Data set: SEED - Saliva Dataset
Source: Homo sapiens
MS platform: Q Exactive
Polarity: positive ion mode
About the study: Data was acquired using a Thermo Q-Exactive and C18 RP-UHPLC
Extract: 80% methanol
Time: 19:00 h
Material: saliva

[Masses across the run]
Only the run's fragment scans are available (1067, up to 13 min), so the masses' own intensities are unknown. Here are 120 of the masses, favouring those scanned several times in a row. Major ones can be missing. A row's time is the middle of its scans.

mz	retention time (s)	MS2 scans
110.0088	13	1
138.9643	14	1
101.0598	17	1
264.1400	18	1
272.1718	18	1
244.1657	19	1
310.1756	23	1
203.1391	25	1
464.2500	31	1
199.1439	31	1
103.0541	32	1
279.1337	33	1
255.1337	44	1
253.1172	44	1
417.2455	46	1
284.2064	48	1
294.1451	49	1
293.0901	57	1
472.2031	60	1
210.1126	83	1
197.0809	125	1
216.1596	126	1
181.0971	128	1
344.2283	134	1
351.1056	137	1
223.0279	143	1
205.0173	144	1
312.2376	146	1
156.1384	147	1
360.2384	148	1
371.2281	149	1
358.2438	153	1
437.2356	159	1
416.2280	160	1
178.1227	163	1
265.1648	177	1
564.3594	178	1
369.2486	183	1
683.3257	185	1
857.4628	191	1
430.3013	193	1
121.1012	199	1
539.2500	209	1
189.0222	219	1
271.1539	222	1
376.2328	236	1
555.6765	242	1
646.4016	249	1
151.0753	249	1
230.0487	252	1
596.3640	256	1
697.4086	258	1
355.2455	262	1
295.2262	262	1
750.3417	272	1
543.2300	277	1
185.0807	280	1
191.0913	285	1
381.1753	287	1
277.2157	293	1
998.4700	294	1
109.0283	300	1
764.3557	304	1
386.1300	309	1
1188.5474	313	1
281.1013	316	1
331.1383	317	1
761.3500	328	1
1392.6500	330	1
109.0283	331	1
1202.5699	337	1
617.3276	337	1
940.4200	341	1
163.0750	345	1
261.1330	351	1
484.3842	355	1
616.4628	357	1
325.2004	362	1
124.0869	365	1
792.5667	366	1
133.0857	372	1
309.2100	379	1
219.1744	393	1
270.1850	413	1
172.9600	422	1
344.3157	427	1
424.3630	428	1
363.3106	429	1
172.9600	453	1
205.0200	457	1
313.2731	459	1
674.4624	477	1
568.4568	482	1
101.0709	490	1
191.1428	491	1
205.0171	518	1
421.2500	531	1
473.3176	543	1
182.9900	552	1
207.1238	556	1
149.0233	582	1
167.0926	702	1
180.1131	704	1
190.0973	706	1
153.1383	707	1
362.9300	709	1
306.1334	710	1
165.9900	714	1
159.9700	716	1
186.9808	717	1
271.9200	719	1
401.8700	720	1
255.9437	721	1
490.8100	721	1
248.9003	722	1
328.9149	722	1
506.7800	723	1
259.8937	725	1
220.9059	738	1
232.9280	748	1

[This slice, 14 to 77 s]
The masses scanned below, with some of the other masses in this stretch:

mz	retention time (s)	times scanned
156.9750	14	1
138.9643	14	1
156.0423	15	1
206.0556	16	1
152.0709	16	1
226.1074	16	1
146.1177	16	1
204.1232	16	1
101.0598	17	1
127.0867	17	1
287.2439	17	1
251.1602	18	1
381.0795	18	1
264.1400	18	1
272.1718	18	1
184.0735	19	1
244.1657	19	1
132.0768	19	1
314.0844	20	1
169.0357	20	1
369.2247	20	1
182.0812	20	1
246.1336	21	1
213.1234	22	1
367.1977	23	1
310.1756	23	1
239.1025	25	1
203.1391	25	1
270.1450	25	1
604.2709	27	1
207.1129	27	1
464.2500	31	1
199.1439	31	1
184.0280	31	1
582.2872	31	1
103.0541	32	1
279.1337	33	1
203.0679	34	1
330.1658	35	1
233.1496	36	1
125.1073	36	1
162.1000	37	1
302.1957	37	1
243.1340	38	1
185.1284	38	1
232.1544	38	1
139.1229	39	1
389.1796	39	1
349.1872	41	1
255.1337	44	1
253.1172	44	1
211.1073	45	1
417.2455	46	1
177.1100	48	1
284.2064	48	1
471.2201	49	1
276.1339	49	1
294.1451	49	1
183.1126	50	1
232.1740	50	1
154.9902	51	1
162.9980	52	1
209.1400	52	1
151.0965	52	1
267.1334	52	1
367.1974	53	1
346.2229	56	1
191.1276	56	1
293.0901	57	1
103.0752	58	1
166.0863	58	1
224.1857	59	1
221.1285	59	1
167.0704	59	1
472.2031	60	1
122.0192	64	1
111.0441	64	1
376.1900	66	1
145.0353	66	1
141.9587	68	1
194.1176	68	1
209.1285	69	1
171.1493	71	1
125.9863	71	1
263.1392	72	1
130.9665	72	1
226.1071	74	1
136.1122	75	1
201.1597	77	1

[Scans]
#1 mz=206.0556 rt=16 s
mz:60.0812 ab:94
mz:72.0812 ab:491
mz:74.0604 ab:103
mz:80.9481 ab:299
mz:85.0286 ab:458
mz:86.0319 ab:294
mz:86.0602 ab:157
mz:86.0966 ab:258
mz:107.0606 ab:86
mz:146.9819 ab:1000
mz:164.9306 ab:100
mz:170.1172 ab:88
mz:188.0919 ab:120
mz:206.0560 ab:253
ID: [M+Na]+ of C5H14NO4P; best candidate, uncertain: Phosphocholine, C[N+](C)(C)CCOP(=O)([O-])O. Another ion of the same compound would help confirm this.
Peak formulas, by exact mass: m/z 60.0812 C3H10N+; m/z 72.0812 C4H10N+; m/z 74.0604 C3H8NO+; m/z 86.0602 C4H8NO+; m/z 86.0966 C5H12N+; m/z 146.9819 C2H5NaO4P+ (C3H9N lost); m/z 206.0560 C5H14NNaO4P+ precursor

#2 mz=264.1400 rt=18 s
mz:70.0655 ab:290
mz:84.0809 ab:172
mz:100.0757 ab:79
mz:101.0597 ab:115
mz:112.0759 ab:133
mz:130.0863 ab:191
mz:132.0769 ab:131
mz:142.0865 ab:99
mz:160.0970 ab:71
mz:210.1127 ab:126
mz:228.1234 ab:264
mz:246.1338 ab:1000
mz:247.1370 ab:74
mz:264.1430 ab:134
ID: Low-mass fragments fit 112.0759 C6H10NO+, 100.0757 C5H10NO+, 84.0809 C5H10N+. Possible markers: 84.0809 (lysine or pipecolate immonium).

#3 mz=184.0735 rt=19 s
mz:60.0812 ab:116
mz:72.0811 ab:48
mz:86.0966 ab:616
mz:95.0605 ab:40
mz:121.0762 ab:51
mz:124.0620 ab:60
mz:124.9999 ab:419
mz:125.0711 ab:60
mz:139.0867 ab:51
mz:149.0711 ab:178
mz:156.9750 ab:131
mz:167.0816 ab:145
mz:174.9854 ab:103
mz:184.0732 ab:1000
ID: Appears at about the same time as scan 1, and together they fit one molecule, C5H14NO4P, as [M+Na]+ there and [M+H]+ here. So this ion is probably C5H15NO4P+.
Peak formulas, by exact mass: m/z 60.0812 C3H10N+; m/z 72.0811 C4H10N+; m/z 86.0966 C5H12N+ (H3PO4 lost); m/z 124.9999 C2H6O4P+ (C3H9N lost); m/z 184.0732 C5H15NO4P+ precursor

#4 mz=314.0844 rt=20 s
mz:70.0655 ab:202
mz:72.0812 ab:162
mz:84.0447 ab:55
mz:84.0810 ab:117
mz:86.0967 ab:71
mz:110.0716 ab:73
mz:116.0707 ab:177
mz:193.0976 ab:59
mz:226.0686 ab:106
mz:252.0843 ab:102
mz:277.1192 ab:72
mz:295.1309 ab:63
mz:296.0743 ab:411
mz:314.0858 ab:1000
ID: Composition C11H17NNaO8+; not identified further. Another ion of the same compound would help confirm this.
Peak formulas, by exact mass: m/z 70.0655 C4H8N+; m/z 72.0812 C4H10N+; m/z 84.0447 C4H6NO+; m/z 84.0810 C5H10N+; m/z 86.0967 C5H12N+; m/z 116.0707 C5H10NO2+; m/z 226.0686 C8H13NNaO5+ (C3H4O3 lost); m/z 252.0843 C10H15NNaO5+ (CH2O3 lost); m/z 296.0743 C11H15NNaO7+ (H2O lost); m/z 314.0858 C11H17NNaO8+ precursor

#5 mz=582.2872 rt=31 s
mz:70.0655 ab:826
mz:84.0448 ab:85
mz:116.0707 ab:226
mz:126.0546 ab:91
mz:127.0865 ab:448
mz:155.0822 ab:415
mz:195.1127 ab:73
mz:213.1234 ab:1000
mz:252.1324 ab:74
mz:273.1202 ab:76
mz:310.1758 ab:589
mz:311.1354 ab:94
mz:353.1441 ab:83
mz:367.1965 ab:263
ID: Likely formula C25H39N7O9 ([M+H]+, ion C25H40N7O9+). Class: Polypeptides.
Peak formulas, by exact mass: m/z 70.0655 C4H8N+; m/z 84.0448 C4H6NO+; m/z 116.0707 C5H10NO2+; m/z 126.0546 C6H8NO2+; m/z 127.0865 C6H11N2O+; m/z 155.0822 C7H11N2O2+; m/z 195.1127 C10H15N2O2+; m/z 213.1234 C10H17N2O3+; m/z 273.1202 C10H17N4O5+; m/z 310.1758 C15H24N3O4+; m/z 311.1354 C13H19N4O5+
Possible structures for C25H39N7O9 [M+H]+ (probability): 21% NC(=O)CCC(NC(=O)C(N)CO)C(=O)NCC(=O)N1CCCC1C(=O)N1CCCC1C(=O)N1CCCC1C(=O)O (in silico); 79% none of these

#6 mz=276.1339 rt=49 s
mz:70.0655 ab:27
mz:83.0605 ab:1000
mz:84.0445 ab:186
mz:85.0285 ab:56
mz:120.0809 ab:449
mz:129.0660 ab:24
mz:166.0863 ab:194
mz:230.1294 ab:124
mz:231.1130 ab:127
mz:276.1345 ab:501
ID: Composition C14H18N3O3+; not identified further. Class: Carboxylic acids and derivatives.
Peak formulas, by exact mass: m/z 83.0605 C4H7N2+; m/z 84.0445 C4H6NO+; m/z 85.0285 C4H5O2+; m/z 120.0809 C8H10N+; m/z 166.0863 C9H12NO2+; m/z 230.1294 C13H16N3O+ (CH2O2 lost); m/z 231.1130 C13H15N2O2+ (CH3NO lost); m/z 276.1345 C14H18N3O3+ precursor

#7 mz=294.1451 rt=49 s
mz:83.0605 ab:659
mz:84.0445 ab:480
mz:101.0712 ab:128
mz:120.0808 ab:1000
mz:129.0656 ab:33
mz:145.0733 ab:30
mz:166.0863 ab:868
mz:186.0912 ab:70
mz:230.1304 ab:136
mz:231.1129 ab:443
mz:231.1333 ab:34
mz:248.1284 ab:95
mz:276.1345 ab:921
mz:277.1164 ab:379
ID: [M+H]+ of C14H19N3O4; a weak lead is Gln-Phe, NC(=O)CCC(N)C(=O)NC(Cc1ccccc1)C(=O)O or something close to it. Class: Carboxylic acids and derivatives.
Peak formulas, by exact mass: m/z 83.0605 C4H7N2+; m/z 84.0445 C4H6NO+; m/z 101.0712 C4H9N2O+; m/z 120.0808 C8H10N+; m/z 166.0863 C9H12NO2+; m/z 186.0912 C12H12NO+; m/z 231.1129 C13H15N2O2+ (CH5NO2 lost); m/z 276.1345 C14H18N3O3+ (H2O lost)

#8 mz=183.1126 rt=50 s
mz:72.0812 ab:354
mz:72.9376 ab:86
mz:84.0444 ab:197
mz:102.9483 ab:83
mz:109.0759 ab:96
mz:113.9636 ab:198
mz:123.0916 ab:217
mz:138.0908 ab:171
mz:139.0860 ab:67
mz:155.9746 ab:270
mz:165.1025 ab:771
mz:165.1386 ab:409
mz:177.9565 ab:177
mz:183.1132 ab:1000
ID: Likely formula C9H14N2O2 ([M+H]+, ion C9H15N2O2+).
Peak formulas, by exact mass: m/z 72.0812 C4H10N+; m/z 84.0444 C4H6NO+ (C5H9NO lost); m/z 109.0759 C6H9N2+ (C3H6O2 lost); m/z 123.0916 C7H11N2+ (C2H4O2 lost); m/z 138.0908 C8H12NO+ (CH3NO lost); m/z 139.0860 C7H11N2O+ (C2H4O lost); m/z 165.1025 C9H13N2O+ (H2O lost); m/z 183.1132 C9H15N2O2+ precursor

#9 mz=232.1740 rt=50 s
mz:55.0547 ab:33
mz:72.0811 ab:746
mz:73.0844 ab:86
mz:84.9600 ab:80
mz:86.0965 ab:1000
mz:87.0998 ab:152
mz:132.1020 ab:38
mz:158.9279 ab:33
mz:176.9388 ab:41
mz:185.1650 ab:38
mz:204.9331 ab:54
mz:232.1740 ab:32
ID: Likely formula C11H22N2O3 ([M+H]+, ion C11H23N2O3+). Class: Carboxylic acids and derivatives. What was isolated is the M+1 isotope of that ion.

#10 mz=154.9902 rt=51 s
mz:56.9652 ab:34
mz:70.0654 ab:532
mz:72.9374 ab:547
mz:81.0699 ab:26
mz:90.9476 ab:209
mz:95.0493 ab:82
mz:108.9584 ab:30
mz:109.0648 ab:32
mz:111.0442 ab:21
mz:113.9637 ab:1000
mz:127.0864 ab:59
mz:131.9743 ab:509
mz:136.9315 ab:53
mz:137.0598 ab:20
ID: Likely iron adduct ion: FeC4H7N2O+.

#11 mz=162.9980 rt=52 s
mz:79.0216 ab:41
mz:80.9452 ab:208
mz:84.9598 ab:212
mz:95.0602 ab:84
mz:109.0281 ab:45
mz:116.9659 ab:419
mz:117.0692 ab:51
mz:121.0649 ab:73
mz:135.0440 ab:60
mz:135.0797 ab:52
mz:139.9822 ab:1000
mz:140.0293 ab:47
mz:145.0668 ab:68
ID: Reads as inorganic or metal-containing ion.

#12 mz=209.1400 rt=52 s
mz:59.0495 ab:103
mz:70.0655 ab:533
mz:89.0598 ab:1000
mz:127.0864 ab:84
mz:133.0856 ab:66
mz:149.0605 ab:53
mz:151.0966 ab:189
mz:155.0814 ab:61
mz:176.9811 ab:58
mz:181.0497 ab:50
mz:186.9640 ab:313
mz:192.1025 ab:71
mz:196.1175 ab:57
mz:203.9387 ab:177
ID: Low-mass fragments fit 89.0598 C4H9O2+, 70.0655 C4H8N+, 59.0495 C3H7O+. Possible markers: 89.0598 (polyethylene glycol unit), 70.0655 (proline immonium).

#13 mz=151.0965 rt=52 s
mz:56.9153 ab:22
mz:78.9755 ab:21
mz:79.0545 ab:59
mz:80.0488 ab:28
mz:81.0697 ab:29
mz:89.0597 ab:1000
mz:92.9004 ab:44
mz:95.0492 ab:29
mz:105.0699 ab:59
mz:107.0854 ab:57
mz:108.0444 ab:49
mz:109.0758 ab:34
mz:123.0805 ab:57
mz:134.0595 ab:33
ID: [M+H]+ of C6H14O4; a weak lead is Triethylene glycol, OCCOCCOCCO or something close to it. Class: Organooxygen compounds.
Peak formulas, by exact mass: m/z 79.0545 C6H7+; m/z 89.0597 C4H9O2+ (C2H6O2 lost)
Possible structures for C6H14O4 [M+H]+ (probability): 46% Triethylene glycol, OCCOCCOCCO; 54% none of these

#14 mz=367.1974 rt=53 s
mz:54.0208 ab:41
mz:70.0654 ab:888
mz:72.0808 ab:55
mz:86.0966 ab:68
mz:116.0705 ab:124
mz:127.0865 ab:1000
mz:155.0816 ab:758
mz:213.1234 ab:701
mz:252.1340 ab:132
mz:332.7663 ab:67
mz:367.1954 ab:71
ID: [M+H]+ of C17H26N4O5; a weak lead is NCC(=O)N1CCCC1C(=O)N1CCCC1C(=O)N1CCCC1C(=O)O or something close to it. Class: Polypeptides.
Peak formulas, by exact mass: m/z 70.0654 C4H8N+; m/z 72.0808 C4H10N+; m/z 86.0966 C5H12N+; m/z 116.0705 C5H10NO2+; m/z 127.0865 C6H11N2O+; m/z 155.0816 C7H11N2O2+; m/z 213.1234 C10H17N2O3+; m/z 252.1340 C12H18N3O3+; m/z 367.1954 C17H27N4O5+ precursor

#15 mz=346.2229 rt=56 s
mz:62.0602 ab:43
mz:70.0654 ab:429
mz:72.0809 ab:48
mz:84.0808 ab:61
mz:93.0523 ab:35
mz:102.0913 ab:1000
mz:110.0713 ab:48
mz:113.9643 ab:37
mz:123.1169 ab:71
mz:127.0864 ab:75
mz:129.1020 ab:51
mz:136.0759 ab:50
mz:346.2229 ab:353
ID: Best ion formula, uncertain: C17H32NO6+. This scan alone may not settle the call.
Peak formulas, by exact mass: m/z 62.0602 C2H8NO+; m/z 70.0654 C4H8N+; m/z 72.0809 C4H10N+; m/z 84.0808 C5H10N+; m/z 102.0913 C5H12NO+; m/z 123.1169 C9H15+; m/z 136.0759 C8H10NO+; m/z 346.2229 C17H32NO6+ precursor

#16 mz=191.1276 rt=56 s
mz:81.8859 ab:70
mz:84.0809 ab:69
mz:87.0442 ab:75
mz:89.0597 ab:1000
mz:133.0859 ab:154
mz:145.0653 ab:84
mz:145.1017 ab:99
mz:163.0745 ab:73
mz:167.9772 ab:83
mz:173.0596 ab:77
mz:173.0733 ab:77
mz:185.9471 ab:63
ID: Likely formula C9H18O4 ([M+H]+, ion C9H19O4+). This scan alone may not settle the call.
Peak formulas, by exact mass: m/z 87.0442 C4H7O2+; m/z 89.0597 C4H9O2+; m/z 133.0859 C6H13O3+ (C3H6O lost)

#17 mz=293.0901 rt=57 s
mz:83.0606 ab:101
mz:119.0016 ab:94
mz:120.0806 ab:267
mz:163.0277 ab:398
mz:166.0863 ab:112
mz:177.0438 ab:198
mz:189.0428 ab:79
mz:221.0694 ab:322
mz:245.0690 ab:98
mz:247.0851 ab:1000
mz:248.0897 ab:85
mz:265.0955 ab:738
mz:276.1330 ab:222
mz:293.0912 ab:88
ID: Losses from the precursor: CO to 265.0955, CH2O2 to 247.0851. Low-mass fragments fit 120.0806 C8H10N+, 83.0606 C4H7N2+. Possible markers: 120.0806 (phenylalanine immonium).

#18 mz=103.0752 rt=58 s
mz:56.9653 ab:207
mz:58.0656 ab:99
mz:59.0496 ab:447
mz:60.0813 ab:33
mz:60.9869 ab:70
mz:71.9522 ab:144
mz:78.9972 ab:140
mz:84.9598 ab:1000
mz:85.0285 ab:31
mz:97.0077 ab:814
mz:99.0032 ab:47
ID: Composition C5H11O2+; not identified further. Much of the strong signal is not assigned to this ion.

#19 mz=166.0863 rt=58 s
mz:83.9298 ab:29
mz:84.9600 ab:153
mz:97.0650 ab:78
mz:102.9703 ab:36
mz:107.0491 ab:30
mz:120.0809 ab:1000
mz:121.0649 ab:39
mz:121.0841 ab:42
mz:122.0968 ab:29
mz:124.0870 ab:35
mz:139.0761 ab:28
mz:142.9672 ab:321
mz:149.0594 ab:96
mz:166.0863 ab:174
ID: [M+H]+ of C9H11NO2, probably Phenylalanine, NC(Cc1ccccc1)C(=O)O. Class: Carboxylic acids and derivatives.
Peak formulas, by exact mass: m/z 97.0650 C6H9O+ (C3H3NO lost); m/z 120.0809 C8H10N+ phenylalanine immonium; m/z 149.0594 C9H9O2+ (NH3 lost); m/z 166.0863 C9H12NO2+ precursor
Possible structures for C9H11NO2 [M+H]+ (probability): 85% Phenylalanine, NC(Cc1ccccc1)C(=O)O; 15% none of these

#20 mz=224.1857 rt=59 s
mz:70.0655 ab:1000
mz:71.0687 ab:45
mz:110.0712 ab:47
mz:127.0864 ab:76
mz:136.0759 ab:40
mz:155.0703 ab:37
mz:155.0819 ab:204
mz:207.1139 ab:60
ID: Best ion formula, uncertain: C10H26NO4+. This scan alone may not settle the call.
Peak formulas, by exact mass: m/z 70.0655 C4H8N+
Possible structures for C10H22O4 [M+NH4]+ (probability): 10% Triethylene glycol monobutyl ether, CCCCOCCOCCOCCO; 90% none of these

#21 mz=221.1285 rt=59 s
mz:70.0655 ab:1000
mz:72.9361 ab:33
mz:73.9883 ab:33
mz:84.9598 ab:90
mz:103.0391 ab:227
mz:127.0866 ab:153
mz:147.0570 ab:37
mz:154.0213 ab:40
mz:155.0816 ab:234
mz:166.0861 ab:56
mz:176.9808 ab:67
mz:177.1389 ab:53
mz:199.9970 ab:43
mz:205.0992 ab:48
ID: Likely formula C12H16N2O2 ([M+H]+, ion C12H17N2O2+).
Peak formulas, by exact mass: m/z 70.0655 C4H8N+; m/z 127.0866 C6H11N2O+ (C6H6O lost); m/z 155.0816 C7H11N2O2+ (C5H6 lost); m/z 166.0861 C9H12NO2+ (C3H5N lost); m/z 177.1389 C11H17N2+ (CO2 lost)
Possible structures for C12H16N2O2 [M+H]+ (probability): 11% N-(4-methoxyphenyl)pyrrolidine-2-carboxamide, COc1ccc(NC(=O)C2CCCN2)cc1; 89% none of these

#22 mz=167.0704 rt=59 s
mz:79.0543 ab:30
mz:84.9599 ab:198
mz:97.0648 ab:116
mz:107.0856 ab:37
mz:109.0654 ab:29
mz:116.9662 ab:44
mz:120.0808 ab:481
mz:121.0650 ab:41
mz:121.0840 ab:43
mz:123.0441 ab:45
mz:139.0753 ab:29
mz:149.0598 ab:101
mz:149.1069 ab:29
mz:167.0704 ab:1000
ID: Losses from the precursor: H2O to 149.0598. Low-mass fragments fit 123.0441 C7H7O2+, 121.0650 C8H9O+, 109.0654 C7H9O+, 107.0856 C8H11+, 97.0648 C6H9O+, 79.0543 C6H7+.

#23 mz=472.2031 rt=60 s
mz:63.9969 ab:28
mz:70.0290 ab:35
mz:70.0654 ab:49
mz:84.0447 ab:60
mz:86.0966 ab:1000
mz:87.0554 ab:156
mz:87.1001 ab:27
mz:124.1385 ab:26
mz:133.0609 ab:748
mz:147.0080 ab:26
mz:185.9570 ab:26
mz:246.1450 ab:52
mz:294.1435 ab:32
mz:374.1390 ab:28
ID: Best ion formula, uncertain: C19H30N5O9+.
Peak formulas, by exact mass: m/z 70.0654 C4H8N+; m/z 84.0447 C4H6NO+; m/z 86.0966 C5H12N+; m/z 87.0554 C3H7N2O+; m/z 133.0609 C4H9N2O3+; m/z 246.1450 C10H20N3O4+
Possible structures for C19H29N5O9 [M+H]+ (probability): 15% CC(C)CC(NC(=O)C(CC(=O)O)NC(=O)C1CCC(=O)N1)C(=O)NC(CC(N)=O)C(=O)O (in silico); 85% none of these

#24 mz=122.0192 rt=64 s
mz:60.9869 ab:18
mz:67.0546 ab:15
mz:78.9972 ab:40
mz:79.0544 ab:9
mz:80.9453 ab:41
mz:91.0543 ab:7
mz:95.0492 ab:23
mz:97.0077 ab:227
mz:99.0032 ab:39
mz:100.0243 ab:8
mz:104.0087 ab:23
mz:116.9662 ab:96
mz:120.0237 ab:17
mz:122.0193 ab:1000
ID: Losses from the precursor: H2O to 104.0087.

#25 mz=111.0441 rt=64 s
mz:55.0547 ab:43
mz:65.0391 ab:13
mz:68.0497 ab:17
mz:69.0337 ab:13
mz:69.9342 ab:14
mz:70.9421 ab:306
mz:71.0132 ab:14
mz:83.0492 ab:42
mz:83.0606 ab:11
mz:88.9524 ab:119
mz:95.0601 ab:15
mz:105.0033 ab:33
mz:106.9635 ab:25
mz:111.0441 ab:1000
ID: Likely formula C6H6O2 ([M+H]+, ion C6H7O2+).

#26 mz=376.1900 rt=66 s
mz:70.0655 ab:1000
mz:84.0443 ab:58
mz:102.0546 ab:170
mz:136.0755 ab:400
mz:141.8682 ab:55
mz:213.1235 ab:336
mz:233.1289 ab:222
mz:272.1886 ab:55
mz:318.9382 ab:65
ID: Best ion formula, uncertain: C16H30N3O5S+. This scan alone may not settle the call.
Peak formulas, by exact mass: m/z 70.0655 C4H8N+; m/z 84.0443 C4H6NO+; m/z 102.0546 C4H8NO2+; m/z 136.0755 C8H10NO+; m/z 213.1235 C10H17N2O3+; m/z 233.1289 C13H17N2O2+

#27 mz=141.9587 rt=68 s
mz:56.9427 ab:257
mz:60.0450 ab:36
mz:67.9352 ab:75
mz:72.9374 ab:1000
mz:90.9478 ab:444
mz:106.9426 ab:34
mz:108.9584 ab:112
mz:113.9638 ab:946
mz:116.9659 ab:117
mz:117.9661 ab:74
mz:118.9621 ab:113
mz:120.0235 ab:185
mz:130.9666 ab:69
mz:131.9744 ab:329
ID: Reads as inorganic or metal-containing ion.

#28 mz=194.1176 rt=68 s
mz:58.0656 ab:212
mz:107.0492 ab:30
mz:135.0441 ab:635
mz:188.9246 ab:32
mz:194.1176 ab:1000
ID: [M]+ of C11H16NO2; best candidate, uncertain: (4-carboxyphenyl)methyl-trimethylazanium, C[N+](C)(C)Cc1ccc(C(=O)O)cc1.
Peak formulas, by exact mass: m/z 58.0656 C3H8N+; m/z 107.0492 C7H7O+ (C4H9NO lost); m/z 135.0441 C8H7O2+ (C3H9N lost); m/z 194.1176 C11H16NO2+ precursor
Possible structures for C11H16NO2 [M]+ (probability): 58% (4-carboxyphenyl)methyl-trimethylazanium, C[N+](C)(C)Cc1ccc(C(=O)O)cc1; 6% (3-carboxyphenyl)methyl-trimethylazanium, C[N+](C)(C)Cc1cccc(C(=O)O)c1; 36% none of these

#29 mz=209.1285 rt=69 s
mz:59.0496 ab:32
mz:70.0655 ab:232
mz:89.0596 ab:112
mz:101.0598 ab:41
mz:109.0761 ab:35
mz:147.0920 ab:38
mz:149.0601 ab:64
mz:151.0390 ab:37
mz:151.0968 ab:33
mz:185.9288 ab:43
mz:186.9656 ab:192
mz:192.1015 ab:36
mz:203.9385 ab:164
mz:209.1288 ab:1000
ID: Best ion formula, uncertain: C11H17N2O2+.
Peak formulas, by exact mass: m/z 59.0496 C3H7O+; m/z 70.0655 C4H8N+; m/z 101.0598 C5H9O2+; m/z 109.0761 C6H9N2+; m/z 147.0920 C9H11N2+ (C2H6O2 lost); m/z 149.0601 C9H9O2+ (C2H8N2 lost); m/z 192.1015 C11H14NO2+ (NH3 lost); m/z 209.1288 C11H17N2O2+ precursor

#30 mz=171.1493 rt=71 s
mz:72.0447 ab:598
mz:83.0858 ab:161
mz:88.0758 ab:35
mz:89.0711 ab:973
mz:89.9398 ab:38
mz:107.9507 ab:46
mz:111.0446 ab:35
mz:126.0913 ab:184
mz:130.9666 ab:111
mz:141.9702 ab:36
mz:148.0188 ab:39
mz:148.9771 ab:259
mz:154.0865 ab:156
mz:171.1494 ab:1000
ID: [M+H]+ of C9H18N2O; best candidate, uncertain: 3-Cyclohexyl-1,1-dimethylurea, CN(C)C(=O)NC1CCCCC1.
Peak formulas, by exact mass: m/z 72.0447 C3H6NO+ (C6H13N lost); m/z 83.0858 C6H11+ (C3H8N2O lost); m/z 89.0711 C3H9N2O+ (C6H10 lost); m/z 126.0913 C7H12NO+ (C2H7N lost); m/z 171.1494 C9H19N2O+ precursor
Possible structures for C9H18N2O [M+H]+ (probability): 60% 3-Cyclohexyl-1,1-dimethylurea, CN(C)C(=O)NC1CCCCC1; 40% none of these

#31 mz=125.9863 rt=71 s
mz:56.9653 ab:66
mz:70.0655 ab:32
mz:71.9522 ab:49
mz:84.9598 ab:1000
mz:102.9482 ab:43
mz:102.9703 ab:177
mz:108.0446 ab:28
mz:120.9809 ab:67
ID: Likely calcium adduct ion: CaC3H4NO2+.

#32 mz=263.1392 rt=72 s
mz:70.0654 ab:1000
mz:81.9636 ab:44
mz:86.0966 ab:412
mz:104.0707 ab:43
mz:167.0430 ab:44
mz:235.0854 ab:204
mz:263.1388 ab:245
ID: Best ion formula, uncertain: C14H19N2O3+.
Peak formulas, by exact mass: m/z 70.0654 C4H8N+; m/z 86.0966 C5H12N+; m/z 104.0707 C4H10NO2+; m/z 263.1388 C14H19N2O3+ precursor
Possible structures for C14H18N2O3 [M+H]+ (probability): 10% Prolylyphenylalanine, O=C(O)C(Cc1ccccc1)NC(=O)C1CCCN1; 90% none of these

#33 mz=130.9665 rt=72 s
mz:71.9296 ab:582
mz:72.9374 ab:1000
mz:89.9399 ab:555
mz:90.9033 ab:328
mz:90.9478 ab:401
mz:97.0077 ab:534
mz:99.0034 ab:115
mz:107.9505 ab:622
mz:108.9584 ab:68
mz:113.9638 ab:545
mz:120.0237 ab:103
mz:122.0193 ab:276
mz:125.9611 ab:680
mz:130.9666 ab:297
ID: Likely iron adduct ion: FeC2H5NO2+.

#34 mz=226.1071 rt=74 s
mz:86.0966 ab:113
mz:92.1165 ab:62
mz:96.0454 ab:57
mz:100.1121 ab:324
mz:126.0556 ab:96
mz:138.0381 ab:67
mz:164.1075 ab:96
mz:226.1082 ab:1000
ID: Composition C11H16NO4+; not identified further. This scan alone may not settle the call.

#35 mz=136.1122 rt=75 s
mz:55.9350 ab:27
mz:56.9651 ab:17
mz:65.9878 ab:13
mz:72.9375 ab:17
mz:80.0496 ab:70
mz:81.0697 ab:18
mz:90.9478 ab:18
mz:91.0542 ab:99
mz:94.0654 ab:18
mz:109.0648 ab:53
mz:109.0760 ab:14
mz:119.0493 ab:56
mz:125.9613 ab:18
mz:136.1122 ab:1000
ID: Composition C9H14N+; not identified further.

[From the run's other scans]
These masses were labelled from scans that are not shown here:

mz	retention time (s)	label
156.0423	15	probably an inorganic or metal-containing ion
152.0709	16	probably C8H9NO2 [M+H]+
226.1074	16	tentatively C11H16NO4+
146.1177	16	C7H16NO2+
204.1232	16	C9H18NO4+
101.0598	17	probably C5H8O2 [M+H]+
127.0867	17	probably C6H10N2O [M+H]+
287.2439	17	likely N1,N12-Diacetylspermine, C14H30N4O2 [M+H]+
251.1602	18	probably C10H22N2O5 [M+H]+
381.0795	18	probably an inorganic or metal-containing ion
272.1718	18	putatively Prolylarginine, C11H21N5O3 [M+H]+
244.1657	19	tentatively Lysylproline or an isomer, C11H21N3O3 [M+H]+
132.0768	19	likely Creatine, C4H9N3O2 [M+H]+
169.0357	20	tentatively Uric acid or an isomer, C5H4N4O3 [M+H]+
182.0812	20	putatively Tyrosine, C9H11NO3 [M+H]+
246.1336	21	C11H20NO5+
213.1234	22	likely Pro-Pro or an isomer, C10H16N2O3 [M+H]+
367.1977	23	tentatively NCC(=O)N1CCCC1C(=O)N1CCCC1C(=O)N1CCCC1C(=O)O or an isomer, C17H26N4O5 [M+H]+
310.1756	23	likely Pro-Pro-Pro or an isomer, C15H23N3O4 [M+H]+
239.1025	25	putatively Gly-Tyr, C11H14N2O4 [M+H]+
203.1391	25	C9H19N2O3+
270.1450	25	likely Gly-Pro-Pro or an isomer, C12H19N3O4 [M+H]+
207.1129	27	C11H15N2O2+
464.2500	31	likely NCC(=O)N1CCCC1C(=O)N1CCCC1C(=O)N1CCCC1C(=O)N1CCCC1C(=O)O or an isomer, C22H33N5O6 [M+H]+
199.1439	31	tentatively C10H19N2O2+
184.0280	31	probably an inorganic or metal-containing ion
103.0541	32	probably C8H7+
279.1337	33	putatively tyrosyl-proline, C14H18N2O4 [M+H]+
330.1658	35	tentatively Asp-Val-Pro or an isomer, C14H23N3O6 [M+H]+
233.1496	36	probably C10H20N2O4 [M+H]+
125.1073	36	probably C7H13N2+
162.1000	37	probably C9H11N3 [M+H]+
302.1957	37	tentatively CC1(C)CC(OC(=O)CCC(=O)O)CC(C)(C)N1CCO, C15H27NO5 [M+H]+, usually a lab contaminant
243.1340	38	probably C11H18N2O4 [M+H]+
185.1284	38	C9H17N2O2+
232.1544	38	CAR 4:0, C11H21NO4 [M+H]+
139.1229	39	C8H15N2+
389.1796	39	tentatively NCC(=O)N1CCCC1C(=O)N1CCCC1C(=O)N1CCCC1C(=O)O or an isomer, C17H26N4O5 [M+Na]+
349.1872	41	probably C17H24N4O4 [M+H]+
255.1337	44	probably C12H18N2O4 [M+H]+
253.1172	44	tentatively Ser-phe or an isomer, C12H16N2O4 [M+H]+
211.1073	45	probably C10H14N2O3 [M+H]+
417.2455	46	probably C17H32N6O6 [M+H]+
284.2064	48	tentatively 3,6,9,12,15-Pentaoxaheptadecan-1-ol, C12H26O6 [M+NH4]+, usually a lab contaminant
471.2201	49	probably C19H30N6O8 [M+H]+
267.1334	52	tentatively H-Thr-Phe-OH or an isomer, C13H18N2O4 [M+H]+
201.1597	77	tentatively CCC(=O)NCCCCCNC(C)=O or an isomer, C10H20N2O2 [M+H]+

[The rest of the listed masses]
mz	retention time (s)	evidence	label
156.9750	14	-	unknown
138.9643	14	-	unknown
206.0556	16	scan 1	tentatively Phosphocholine, C5H14NO4P [M+Na]+
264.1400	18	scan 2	unknown
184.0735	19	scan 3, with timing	probably [M+H]+ of the molecule that gives 206.0556 (tentatively Phosphocholine)
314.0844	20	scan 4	probably C11H17NNaO8+
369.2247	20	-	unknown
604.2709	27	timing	probably [M+Na]+ of the molecule that gives 582.2872 (C25H39N7O9)
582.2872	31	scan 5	probably C25H39N7O9 [M+H]+
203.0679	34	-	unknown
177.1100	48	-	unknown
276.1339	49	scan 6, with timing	probably [M+H-H2O]+ of the molecule that gives 294.1451 (tentatively Gln-Phe or an isomer)
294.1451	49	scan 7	tentatively Gln-Phe or an isomer, C14H19N3O4 [M+H]+
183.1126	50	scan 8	probably C9H14N2O2 [M+H]+
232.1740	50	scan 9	perhaps an isotope peak of C11H23N2O3+
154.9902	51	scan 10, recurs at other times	probably an iron adduct ion (perhaps background, or a peak's tail)
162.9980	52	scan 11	probably an inorganic or metal-containing ion
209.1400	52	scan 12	unknown
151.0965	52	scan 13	tentatively Triethylene glycol or an isomer, C6H14O4 [M+H]+, usually a lab contaminant
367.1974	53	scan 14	tentatively NCC(=O)N1CCCC1C(=O)N1CCCC1C(=O)N1CCCC1C(=O)O or an isomer, C17H26N4O5 [M+H]+
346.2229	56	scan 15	tentatively C17H32NO6+
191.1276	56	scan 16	probably C9H18O4 [M+H]+
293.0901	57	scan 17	unknown
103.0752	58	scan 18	probably C5H11O2+ (the spectrum may be mixed)
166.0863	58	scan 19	likely Phenylalanine, C9H11NO2 [M+H]+
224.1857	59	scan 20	tentatively C10H26NO4+
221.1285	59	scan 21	probably C12H16N2O2 [M+H]+
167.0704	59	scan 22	unknown
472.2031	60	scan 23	tentatively C19H30N5O9+
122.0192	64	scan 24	unknown
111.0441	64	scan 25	probably C6H6O2 [M+H]+
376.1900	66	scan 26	tentatively C16H30N3O5S+
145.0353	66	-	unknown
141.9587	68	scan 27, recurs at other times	probably an inorganic or metal-containing ion (perhaps background, or a peak's tail)
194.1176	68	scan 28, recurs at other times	tentatively (4-carboxyphenyl)methyl-trimethylazanium, C11H16NO2 [M]+, usually a lab contaminant (perhaps background, or a peak's tail)
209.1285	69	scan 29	tentatively C11H17N2O2+
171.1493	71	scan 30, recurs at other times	tentatively 3-Cyclohexyl-1,1-dimethylurea, C9H18N2O [M+H]+ (perhaps background, or a peak's tail)
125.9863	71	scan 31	probably a calcium adduct ion
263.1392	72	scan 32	tentatively C14H19N2O3+
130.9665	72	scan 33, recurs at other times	probably an iron adduct ion (perhaps background, or a peak's tail)
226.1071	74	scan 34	probably C11H16NO4+
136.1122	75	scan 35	probably C9H14N+

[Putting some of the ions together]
- At 16 s, 2 masses probably come from one molecule, tentatively Phosphocholine (C5H14NO4P): 206.0556 [M+Na]+ and 184.0735 [M+H]+.
- At 31 s, 2 masses probably come from one molecule, C25H39N7O9: 582.2872 [M+H]+ and 604.2709 [M+Na]+.
- At 49 s, 2 masses probably come from one molecule, tentatively Gln-Phe or an isomer (C14H19N3O4): 294.1451 [M+H]+ and 276.1339 [M+H-H2O]+.